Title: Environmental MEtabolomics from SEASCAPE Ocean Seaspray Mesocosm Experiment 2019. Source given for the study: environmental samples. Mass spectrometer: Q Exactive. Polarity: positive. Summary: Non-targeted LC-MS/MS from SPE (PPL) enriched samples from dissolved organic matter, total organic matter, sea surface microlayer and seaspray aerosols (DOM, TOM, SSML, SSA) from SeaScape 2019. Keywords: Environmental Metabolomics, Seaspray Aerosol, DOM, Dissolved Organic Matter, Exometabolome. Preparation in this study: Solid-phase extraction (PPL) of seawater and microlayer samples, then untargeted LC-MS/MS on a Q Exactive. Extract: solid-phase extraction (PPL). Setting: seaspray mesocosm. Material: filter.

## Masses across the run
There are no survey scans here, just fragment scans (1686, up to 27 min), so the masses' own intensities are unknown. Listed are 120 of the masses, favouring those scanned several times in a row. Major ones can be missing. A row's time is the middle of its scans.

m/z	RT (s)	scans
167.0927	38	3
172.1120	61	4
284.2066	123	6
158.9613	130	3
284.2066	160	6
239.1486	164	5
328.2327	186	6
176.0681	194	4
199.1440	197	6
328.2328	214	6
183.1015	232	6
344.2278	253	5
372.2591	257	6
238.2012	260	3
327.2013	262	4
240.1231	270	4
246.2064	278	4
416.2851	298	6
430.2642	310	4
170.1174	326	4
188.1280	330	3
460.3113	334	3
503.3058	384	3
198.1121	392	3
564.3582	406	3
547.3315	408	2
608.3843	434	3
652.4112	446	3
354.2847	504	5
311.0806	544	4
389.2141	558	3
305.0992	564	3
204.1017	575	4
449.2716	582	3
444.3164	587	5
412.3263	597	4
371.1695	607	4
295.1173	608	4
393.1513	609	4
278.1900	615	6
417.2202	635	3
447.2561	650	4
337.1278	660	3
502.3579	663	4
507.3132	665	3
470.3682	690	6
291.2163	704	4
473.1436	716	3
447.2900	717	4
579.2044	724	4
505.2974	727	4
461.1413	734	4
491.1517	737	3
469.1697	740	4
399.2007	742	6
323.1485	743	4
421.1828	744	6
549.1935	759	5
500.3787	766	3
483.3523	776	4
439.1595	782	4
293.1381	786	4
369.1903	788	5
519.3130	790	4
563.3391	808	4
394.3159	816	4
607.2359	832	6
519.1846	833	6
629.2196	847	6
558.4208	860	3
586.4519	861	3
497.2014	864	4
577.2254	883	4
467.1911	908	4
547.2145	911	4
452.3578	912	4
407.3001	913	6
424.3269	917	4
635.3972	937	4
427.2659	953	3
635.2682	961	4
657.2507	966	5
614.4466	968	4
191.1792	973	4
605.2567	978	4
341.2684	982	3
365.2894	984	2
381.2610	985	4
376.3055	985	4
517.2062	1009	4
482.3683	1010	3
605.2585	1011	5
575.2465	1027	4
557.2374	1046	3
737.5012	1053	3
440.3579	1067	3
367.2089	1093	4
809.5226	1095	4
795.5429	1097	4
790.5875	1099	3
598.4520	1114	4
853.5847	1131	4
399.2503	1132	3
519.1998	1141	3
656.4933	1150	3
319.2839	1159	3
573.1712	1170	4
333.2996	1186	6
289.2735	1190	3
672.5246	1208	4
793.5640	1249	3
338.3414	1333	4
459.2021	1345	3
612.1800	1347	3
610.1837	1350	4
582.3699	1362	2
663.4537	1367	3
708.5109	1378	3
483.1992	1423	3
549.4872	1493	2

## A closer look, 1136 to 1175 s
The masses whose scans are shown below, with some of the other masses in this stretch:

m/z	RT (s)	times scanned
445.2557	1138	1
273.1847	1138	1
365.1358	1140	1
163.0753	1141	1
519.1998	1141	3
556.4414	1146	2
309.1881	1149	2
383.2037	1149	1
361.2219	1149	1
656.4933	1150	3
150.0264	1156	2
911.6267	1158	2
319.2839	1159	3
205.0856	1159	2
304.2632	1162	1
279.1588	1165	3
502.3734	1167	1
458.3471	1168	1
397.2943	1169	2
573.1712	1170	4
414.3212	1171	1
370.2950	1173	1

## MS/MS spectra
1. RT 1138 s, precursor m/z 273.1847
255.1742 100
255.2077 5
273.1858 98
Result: Ion formula C18H25O2+; adduct and structure open. Confidence 1.00.
Assigned peaks: 255.1742 C18H23O+ loss of H2O; 273.1858 precursor

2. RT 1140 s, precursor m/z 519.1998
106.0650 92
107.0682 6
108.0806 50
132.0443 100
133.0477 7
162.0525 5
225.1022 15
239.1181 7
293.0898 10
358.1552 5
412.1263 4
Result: C29H26F3N4O2+; most likely C29H25F3N4O2 as [M+H]+. No structure assigned. Confidence 0.86. Likely class: Benzene and substituted derivatives.
Assigned peaks: 106.0650 C7H8N+; 108.0806 C7H10N+; 162.0525 C7H7F3N+; 293.0898 C15H12F3N2O+; 358.1552 C22H20N3O2+; 412.1263 C22H17F3N3O2+

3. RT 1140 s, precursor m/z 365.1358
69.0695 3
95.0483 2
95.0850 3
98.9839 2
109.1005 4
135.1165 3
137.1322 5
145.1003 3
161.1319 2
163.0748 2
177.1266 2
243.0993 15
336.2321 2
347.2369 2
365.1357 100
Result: Ion formula probably C20H22NaO5+. Confidence 0.81.
Assigned peaks: 69.0695 C5H9+; 95.0483 C6H7O+; 95.0850 C7H11+; 109.1005 C8H13+; 135.1165 C10H15+; 137.1322 C10H17+; 145.1003 C11H13+; 161.1319 C12H17+; 163.0748 C10H11O2+; 177.1266 C12H17O+; 243.0993 C13H16NaO3+; 365.1357 precursor

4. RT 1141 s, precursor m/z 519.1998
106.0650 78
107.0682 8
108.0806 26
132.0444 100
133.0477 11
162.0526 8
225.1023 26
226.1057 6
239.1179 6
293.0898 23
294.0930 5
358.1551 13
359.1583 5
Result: C29H26F3N4O2+; most likely C29H25F3N4O2 as [M+H]+. No structure assigned. Confidence 0.85. Likely class: Benzene and substituted derivatives.
Assigned peaks: 106.0650 C7H8N+; 108.0806 C7H10N+; 162.0526 C7H7F3N+; 293.0898 C15H12F3N2O+; 358.1551 C22H20N3O2+

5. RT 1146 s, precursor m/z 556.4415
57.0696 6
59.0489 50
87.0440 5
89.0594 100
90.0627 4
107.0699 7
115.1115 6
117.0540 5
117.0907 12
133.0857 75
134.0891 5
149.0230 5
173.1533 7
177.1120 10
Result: Tentatively Octaethylene glycol monododecyl ether, CCCCCCCCCCCCOCCOCCOCCOCCOCCOCCOCCOCCO or a related isomer (C28H58O9, [M+NH4]+). Confidence 0.65. Likely class: Organooxygen compounds.
Assigned peaks: 57.0696 C4H9+; 59.0489 C3H7O+; 87.0440 C4H7O2+; 89.0594 C4H9O2+; 107.0699 C4H11O3+; 115.1115 C7H15O+; 117.0540 C5H9O3+; 117.0907 C6H13O2+; 133.0857 C6H13O3+; 149.0230 C8H5O3+; 173.1533 C10H21O2+; 177.1120 C8H17O4+

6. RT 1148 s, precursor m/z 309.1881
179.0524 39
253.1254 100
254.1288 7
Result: Ion formula probably C18H29O2S+. Confidence 0.68.
Assigned peaks: 179.0524 C10H11OS+; 253.1254 C14H21O2S+ loss of C4H8

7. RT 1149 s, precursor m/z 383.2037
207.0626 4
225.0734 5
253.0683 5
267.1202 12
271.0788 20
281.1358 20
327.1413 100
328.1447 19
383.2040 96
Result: Likely Tributyl citrate, CCCCOC(=O)CC(O)(CC(=O)OCCCC)C(=O)OCCCC (C18H32O7, [M+Na]+). Confidence 0.86. Likely class: Carboxylic acids and derivatives.
Assigned peaks: 207.0626 C9H12NaO4+; 225.0734 C9H14NaO5+; 253.0683 C10H14NaO6+; 267.1202 C12H20NaO5+; 271.0788 C10H16NaO7+; 281.1358 C13H22NaO5+; 327.1413 C14H24NaO7+ loss of C4H8; 383.2040 precursor
Ranked candidates for C18H32O7 [M+Na]+: Tributyl citrate, CCCCOC(=O)CC(O)(CC(=O)OCCCC)C(=O)OCCCC (86%); tris(2-methylpropyl) 2-hydroxypropane-1,2,3-tricarboxylate, CC(C)COC(=O)CC(O)(CC(=O)OCC(C)C)C(=O)OCC(C)C (6%); not listed (8%)

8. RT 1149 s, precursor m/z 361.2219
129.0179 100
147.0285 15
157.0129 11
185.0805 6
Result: Elutes with scan 7, and together they fit one molecule, C18H32O7, as [M+Na]+ there and [M+H]+ here. Likely Tributyl citrate, CCCCOC(=O)CC(O)(CC(=O)OCCCC)C(=O)OCCCC (C18H32O7, [M+H]+). Confidence 0.81. Likely class: Carboxylic acids and derivatives.
Assigned peaks: 129.0179 C5H5O4+; 147.0285 C5H7O5+; 157.0129 C6H5O5+; 185.0805 C9H13O4+
Ranked candidates for C18H32O7 [M+H]+: Tributyl citrate, CCCCOC(=O)CC(O)(CC(=O)OCCCC)C(=O)OCCCC (81%); tris(2-methylpropyl) 2-hydroxypropane-1,2,3-tricarboxylate, CC(C)COC(=O)CC(O)(CC(=O)OCC(C)C)C(=O)OCC(C)C (5%); not listed (14%)

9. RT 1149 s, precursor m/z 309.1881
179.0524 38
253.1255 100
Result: Ion formula probably C18H29O2S+. Confidence 0.68.
Assigned peaks: 179.0524 C10H11OS+; 253.1255 C14H21O2S+ loss of C4H8

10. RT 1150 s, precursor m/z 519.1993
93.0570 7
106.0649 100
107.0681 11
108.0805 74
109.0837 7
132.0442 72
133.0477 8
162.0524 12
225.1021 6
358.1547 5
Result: C29H26F3N4O2+; most likely C29H25F3N4O2 as [M+H]+. No structure assigned. Confidence 0.86. Likely class: Benzene and substituted derivatives.
Assigned peaks: 106.0649 C7H8N+; 108.0805 C7H10N+; 132.0442 C8H6NO+; 162.0524 C7H7F3N+; 358.1547 C22H20N3O2+

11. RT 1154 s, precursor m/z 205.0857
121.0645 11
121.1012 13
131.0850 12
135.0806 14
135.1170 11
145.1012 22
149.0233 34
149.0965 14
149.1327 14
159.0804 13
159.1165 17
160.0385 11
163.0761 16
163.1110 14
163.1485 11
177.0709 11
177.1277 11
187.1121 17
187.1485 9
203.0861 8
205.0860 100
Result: Ion formula C12H13O3+; adduct and structure open.

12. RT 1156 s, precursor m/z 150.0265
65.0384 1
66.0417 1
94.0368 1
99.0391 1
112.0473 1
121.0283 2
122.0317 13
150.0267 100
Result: Mass differences fit CO to 122.0317. No formula scored well. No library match.

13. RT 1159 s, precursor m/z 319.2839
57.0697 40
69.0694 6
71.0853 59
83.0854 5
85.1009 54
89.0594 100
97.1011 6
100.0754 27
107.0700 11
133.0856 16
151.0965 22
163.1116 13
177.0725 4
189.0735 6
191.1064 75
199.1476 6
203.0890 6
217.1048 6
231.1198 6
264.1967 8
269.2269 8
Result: Tentatively Triethylene Glycol Monododecyl Ether, CCCCCCCCCCCCOCCOCCOCCO or a related isomer (C18H38O4, [M+H]+). Confidence 0.58. Likely class: Organooxygen compounds.
Assigned peaks: 57.0697 C4H9+; 69.0694 C5H9+; 71.0853 C5H11+; 83.0854 C6H11+; 85.1009 C6H13+; 97.1011 C7H13+; 107.0700 C4H11O3+; 151.0965 C6H15O4+
Ranked candidates for C18H38O4 [M+H]+: Triethylene Glycol Monododecyl Ether, CCCCCCCCCCCCOCCOCCOCCO (27%); 2-[2-[2-(10-methylundecoxy)ethoxy]ethoxy]ethanol, CC(C)CCCCCCCCCOCCOCCOCCO (3%); not listed (70%)

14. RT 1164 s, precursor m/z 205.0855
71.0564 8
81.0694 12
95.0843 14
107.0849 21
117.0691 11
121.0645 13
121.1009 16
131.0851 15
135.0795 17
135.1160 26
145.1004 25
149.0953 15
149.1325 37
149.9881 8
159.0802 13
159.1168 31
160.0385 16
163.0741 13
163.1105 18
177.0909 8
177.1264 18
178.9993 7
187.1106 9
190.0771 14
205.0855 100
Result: Ion formula C12H13O3+; adduct and structure open. A better scan would help confirm this.

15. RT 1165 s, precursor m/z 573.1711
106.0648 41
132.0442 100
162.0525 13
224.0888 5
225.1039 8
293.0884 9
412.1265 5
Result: [M+H]+ of C29H22F6N4O2; best candidate, uncertain: O=C(Nc1ccc(Cc2ccc(NC(=O)Nc3ccccc3C(F)(F)F)cc2)cc1)Nc1ccccc1C(F)(F)F. Confidence 0.55. Likely class: Benzene and substituted derivatives.
Assigned peaks: 106.0648 C7H8N+; 132.0442 C8H6NO+; 162.0525 C7H7F3N+; 224.0888 C9H13F3NO2+; 225.1039 C11H14FN2O2+; 412.1265 C22H17F3N3O2+
Ranked candidates for C29H22F6N4O2 [M+H]+: O=C(Nc1ccc(Cc2ccc(NC(=O)Nc3ccccc3C(F)(F)F)cc2)cc1)Nc1ccccc1C(F)(F)F (55%); O=C(Nc1ccc(Cc2ccc(NC(=O)Nc3cccc(C(F)(F)F)c3)cc2)cc1)Nc1cccc(C(F)(F)F)c1 (11%); not listed (34%)

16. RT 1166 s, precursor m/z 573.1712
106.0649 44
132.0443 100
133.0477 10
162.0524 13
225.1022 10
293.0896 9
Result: [M+H]+ of C29H22F6N4O2; best candidate, uncertain: O=C(Nc1ccc(Cc2ccc(NC(=O)Nc3ccccc3C(F)(F)F)cc2)cc1)Nc1ccccc1C(F)(F)F. Confidence 0.55. Likely class: Benzene and substituted derivatives.
Assigned peaks: 106.0649 C7H8N+; 132.0443 C8H6NO+; 162.0524 C7H7F3N+; 293.0896 C15H12F3N2O+
Ranked candidates for C29H22F6N4O2 [M+H]+: O=C(Nc1ccc(Cc2ccc(NC(=O)Nc3ccccc3C(F)(F)F)cc2)cc1)Nc1ccccc1C(F)(F)F (55%); O=C(Nc1ccc(Cc2ccc(NC(=O)Nc3cccc(C(F)(F)F)c3)cc2)cc1)Nc1cccc(C(F)(F)F)c1 (11%); not listed (34%)

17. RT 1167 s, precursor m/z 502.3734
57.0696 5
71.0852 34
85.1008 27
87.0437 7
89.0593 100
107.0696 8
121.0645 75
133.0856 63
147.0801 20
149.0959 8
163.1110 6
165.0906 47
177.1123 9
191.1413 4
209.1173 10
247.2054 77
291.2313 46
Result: Tentatively CCCCCCCCCc1ccc(OCCOCCOCCOCCOCCOCCO)cc1 or a related isomer (C27H48O7, [M+NH4]+). Confidence 0.52. Likely class: Phenol ethers.
Assigned peaks: 57.0696 C4H9+; 71.0852 C5H11+; 85.1008 C6H13+; 87.0437 C4H7O2+; 107.0696 C4H11O3+; 121.0645 C8H9O+; 147.0801 C10H11O+; 149.0959 C10H13O+; 163.1110 C11H15O+; 165.0906 C10H13O2+; 209.1173 C12H17O3+; 247.2054 C17H27O+
Ranked candidates for C27H48O7 [M+NH4]+: CCCCCCCCCc1ccc(OCCOCCOCCOCCOCCOCCO)cc1 (41%); CCCCCCC(C)(C)c1ccc(OCCOCCOCCOCCOCCOCCO)cc1 (15%); CCCCCCCCCc1ccccc1OCCOCCOCCOCCOCCOCCO (5%); not listed (39%)

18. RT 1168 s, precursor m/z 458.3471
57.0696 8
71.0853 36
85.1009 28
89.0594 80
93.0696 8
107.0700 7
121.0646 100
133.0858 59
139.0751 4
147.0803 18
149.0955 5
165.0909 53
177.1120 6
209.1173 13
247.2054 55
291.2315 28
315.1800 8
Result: Tentatively CCCCCCCCCc1ccc(OCCOCCOCCOCCOCCO)cc1 or a related isomer (C25H44O6, [M+NH4]+). Confidence 0.51.
Assigned peaks: 57.0696 C4H9+; 71.0853 C5H11+; 85.1009 C6H13+; 93.0696 C7H9+; 107.0700 C4H11O3+; 121.0646 C8H9O+; 139.0751 C8H11O2+; 147.0803 C10H11O+; 149.0955 C10H13O+; 165.0909 C10H13O2+; 209.1173 C12H17O3+; 247.2054 C17H27O+; 315.1800 C16H27O6+
Ranked candidates for C25H44O6 [M+NH4]+: CCCCCCCCCc1ccc(OCCOCCOCCOCCOCCO)cc1 (17%); CCCCCCC(C)(C)c1ccc(OCCOCCOCCOCCOCCO)cc1 (13%); not listed (70%)

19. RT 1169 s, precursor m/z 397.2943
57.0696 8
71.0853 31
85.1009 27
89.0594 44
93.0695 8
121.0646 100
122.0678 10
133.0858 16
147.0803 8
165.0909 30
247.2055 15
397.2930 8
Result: C23H41O5+; most likely C23H40O5 as [M+H]+. No structure assigned. Confidence 0.97.
Assigned peaks: 57.0696 C4H9+; 71.0853 C5H11+; 85.1009 C6H13+; 93.0695 C7H9+; 121.0646 C8H9O+; 147.0803 C10H11O+; 165.0909 C10H13O2+; 247.2055 C17H27O+; 397.2930 precursor
Ranked candidates for C23H40O5 [M+H]+: CCCCCCC(C)(C)c1ccc(OCCOCCOCCOCCO)cc1 (17%); nonoxynol 4, CCCCCCCCCc1ccc(OCCOCCOCCOCCO)cc1 (15%); not listed (68%)

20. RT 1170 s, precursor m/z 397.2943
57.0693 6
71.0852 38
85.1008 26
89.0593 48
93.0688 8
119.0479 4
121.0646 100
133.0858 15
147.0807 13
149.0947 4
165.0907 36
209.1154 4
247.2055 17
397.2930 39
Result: C23H41O5+; most likely C23H40O5 as [M+H]+. No structure assigned. Confidence 0.98.
Assigned peaks: 57.0693 C4H9+; 71.0852 C5H11+; 85.1008 C6H13+; 93.0688 C7H9+; 121.0646 C8H9O+; 147.0807 C10H11O+; 165.0907 C10H13O2+; 247.2055 C17H27O+; 397.2930 precursor
Ranked candidates for C23H40O5 [M+H]+: CCCCCCC(C)(C)c1ccc(OCCOCCOCCOCCO)cc1 (17%); nonoxynol 4, CCCCCCCCCc1ccc(OCCOCCOCCOCCO)cc1 (15%); not listed (68%)

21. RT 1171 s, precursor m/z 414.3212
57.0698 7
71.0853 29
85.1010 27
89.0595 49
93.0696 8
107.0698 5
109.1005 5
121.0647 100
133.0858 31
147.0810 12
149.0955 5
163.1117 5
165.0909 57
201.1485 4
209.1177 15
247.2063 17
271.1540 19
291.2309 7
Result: Appears at about the same time as scan 19, and together they fit one molecule, C23H40O5, as [M+H]+ there and [M+NH4]+ here. Tentatively nonoxynol 4, CCCCCCCCCc1ccc(OCCOCCOCCOCCO)cc1 or a related isomer (C23H40O5, [M+NH4]+). Confidence 0.51.
Assigned peaks: 57.0698 C4H9+; 71.0853 C5H11+; 85.1010 C6H13+; 93.0696 C7H9+; 107.0698 C4H11O3+; 109.1005 C8H13+; 121.0647 C8H9O+; 147.0810 C10H11O+; 149.0955 C10H13O+; 163.1117 C11H15O+; 165.0909 C10H13O2+; 201.1485 C11H21O3+; 209.1177 C12H17O3+; 271.1540 C14H23O5+

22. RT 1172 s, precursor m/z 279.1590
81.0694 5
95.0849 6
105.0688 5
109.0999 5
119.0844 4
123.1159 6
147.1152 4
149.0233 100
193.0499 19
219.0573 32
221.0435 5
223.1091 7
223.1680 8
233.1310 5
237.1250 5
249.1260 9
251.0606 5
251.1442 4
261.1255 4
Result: C16H23O4+; most likely C16H22O4 as [M+H]+. No structure assigned. Confidence 0.81. Likely class: Benzene and substituted derivatives.
Assigned peaks: 81.0694 C6H9+; 95.0849 C7H11+; 105.0688 C8H9+; 119.0844 C9H11+; 123.1159 C9H15+; 149.0233 C8H5O3+; 193.0499 C10H9O4+ loss of C6H14; 223.1680 C14H23O2+ loss of C2O2
Ranked candidates for C16H22O4 [M+H]+: Dibutyl phthalate, CCCCOC(=O)c1ccccc1C(=O)OCCCC (18%); Diisobutyl phthalate, CC(C)COC(=O)c1ccccc1C(=O)OCC(C)C (4%); Octyl hydrogen phthalate, CCCCCCCCOC(=O)c1ccccc1C(=O)O (3%); not listed (75%)

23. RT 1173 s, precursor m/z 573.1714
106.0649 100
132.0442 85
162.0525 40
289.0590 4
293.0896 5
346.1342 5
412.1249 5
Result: [M+H]+ of C29H22F6N4O2; best candidate, uncertain: O=C(Nc1ccc(Cc2ccc(NC(=O)Nc3ccccc3C(F)(F)F)cc2)cc1)Nc1ccccc1C(F)(F)F. Confidence 0.56.
Assigned peaks: 106.0649 C7H8N+; 132.0442 C8H6NO+; 162.0525 C7H7F3N+; 293.0896 C15H12F3N2O+
Ranked candidates for C29H22F6N4O2 [M+H]+: O=C(Nc1ccc(Cc2ccc(NC(=O)Nc3ccccc3C(F)(F)F)cc2)cc1)Nc1ccccc1C(F)(F)F (56%); O=C(Nc1ccc(Cc2ccc(NC(=O)Nc3cccc(C(F)(F)F)c3)cc2)cc1)Nc1cccc(C(F)(F)F)c1 (11%); not listed (33%)

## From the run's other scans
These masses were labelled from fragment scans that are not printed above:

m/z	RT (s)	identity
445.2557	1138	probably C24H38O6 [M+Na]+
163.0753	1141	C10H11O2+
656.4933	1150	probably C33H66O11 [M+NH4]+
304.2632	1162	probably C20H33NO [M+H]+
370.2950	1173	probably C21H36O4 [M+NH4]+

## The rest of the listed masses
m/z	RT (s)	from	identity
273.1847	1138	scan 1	C18H25O2+
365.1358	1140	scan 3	tentatively C20H22NaO5+
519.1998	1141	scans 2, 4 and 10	probably C29H25F3N4O2 [M+H]+
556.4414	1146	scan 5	tentatively Octaethylene glycol monododecyl ether or an isomer, C28H58O9 [M+NH4]+, usually a lab contaminant
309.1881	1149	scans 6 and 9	tentatively C18H29O2S+
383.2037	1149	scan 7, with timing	probably [M+Na]+ of the molecule that gives 361.2219 (likely Tributyl citrate), usually a lab contaminant
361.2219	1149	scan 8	likely Tributyl citrate, C18H32O7 [M+H]+, usually a lab contaminant
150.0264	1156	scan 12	unknown
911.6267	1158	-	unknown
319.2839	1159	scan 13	tentatively Triethylene Glycol Monododecyl Ether or an isomer, C18H38O4 [M+H]+, usually a lab contaminant
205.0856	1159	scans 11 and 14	probably C12H13O3+
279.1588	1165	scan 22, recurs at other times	probably C16H22O4 [M+H]+ (perhaps background, or a peak's tail)
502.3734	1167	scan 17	tentatively CCCCCCCCCc1ccc(OCCOCCOCCOCCOCCOCCO)cc1 or an isomer, C27H48O7 [M+NH4]+, usually a lab contaminant
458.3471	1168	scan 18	tentatively CCCCCCCCCc1ccc(OCCOCCOCCOCCOCCO)cc1 or an isomer, C25H44O6 [M+NH4]+, usually a lab contaminant
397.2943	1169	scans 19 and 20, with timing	probably [M+H]+ of the molecule that gives 414.3212 (tentatively nonoxynol 4 or an isomer), usually a lab contaminant
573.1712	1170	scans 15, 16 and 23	tentatively O=C(Nc1ccc(Cc2ccc(NC(=O)Nc3ccccc3C(F)(F)F)cc2)cc1)Nc1ccccc1C(F)(F)F, C29H22F6N4O2 [M+H]+
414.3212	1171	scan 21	tentatively nonoxynol 4 or an isomer, C23H40O5 [M+NH4]+, usually a lab contaminant

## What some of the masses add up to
- At 1149 s, 2 masses probably come from one molecule, likely Tributyl citrate (C18H32O7), usually a lab contaminant: 361.2219 [M+H]+ and 383.2037 [M+Na]+.
- At 1171 s, 2 masses probably come from one molecule, tentatively nonoxynol 4 or an isomer (C23H40O5), usually a lab contaminant: 414.3212 [M+NH4]+ and 397.2943 [M+H]+.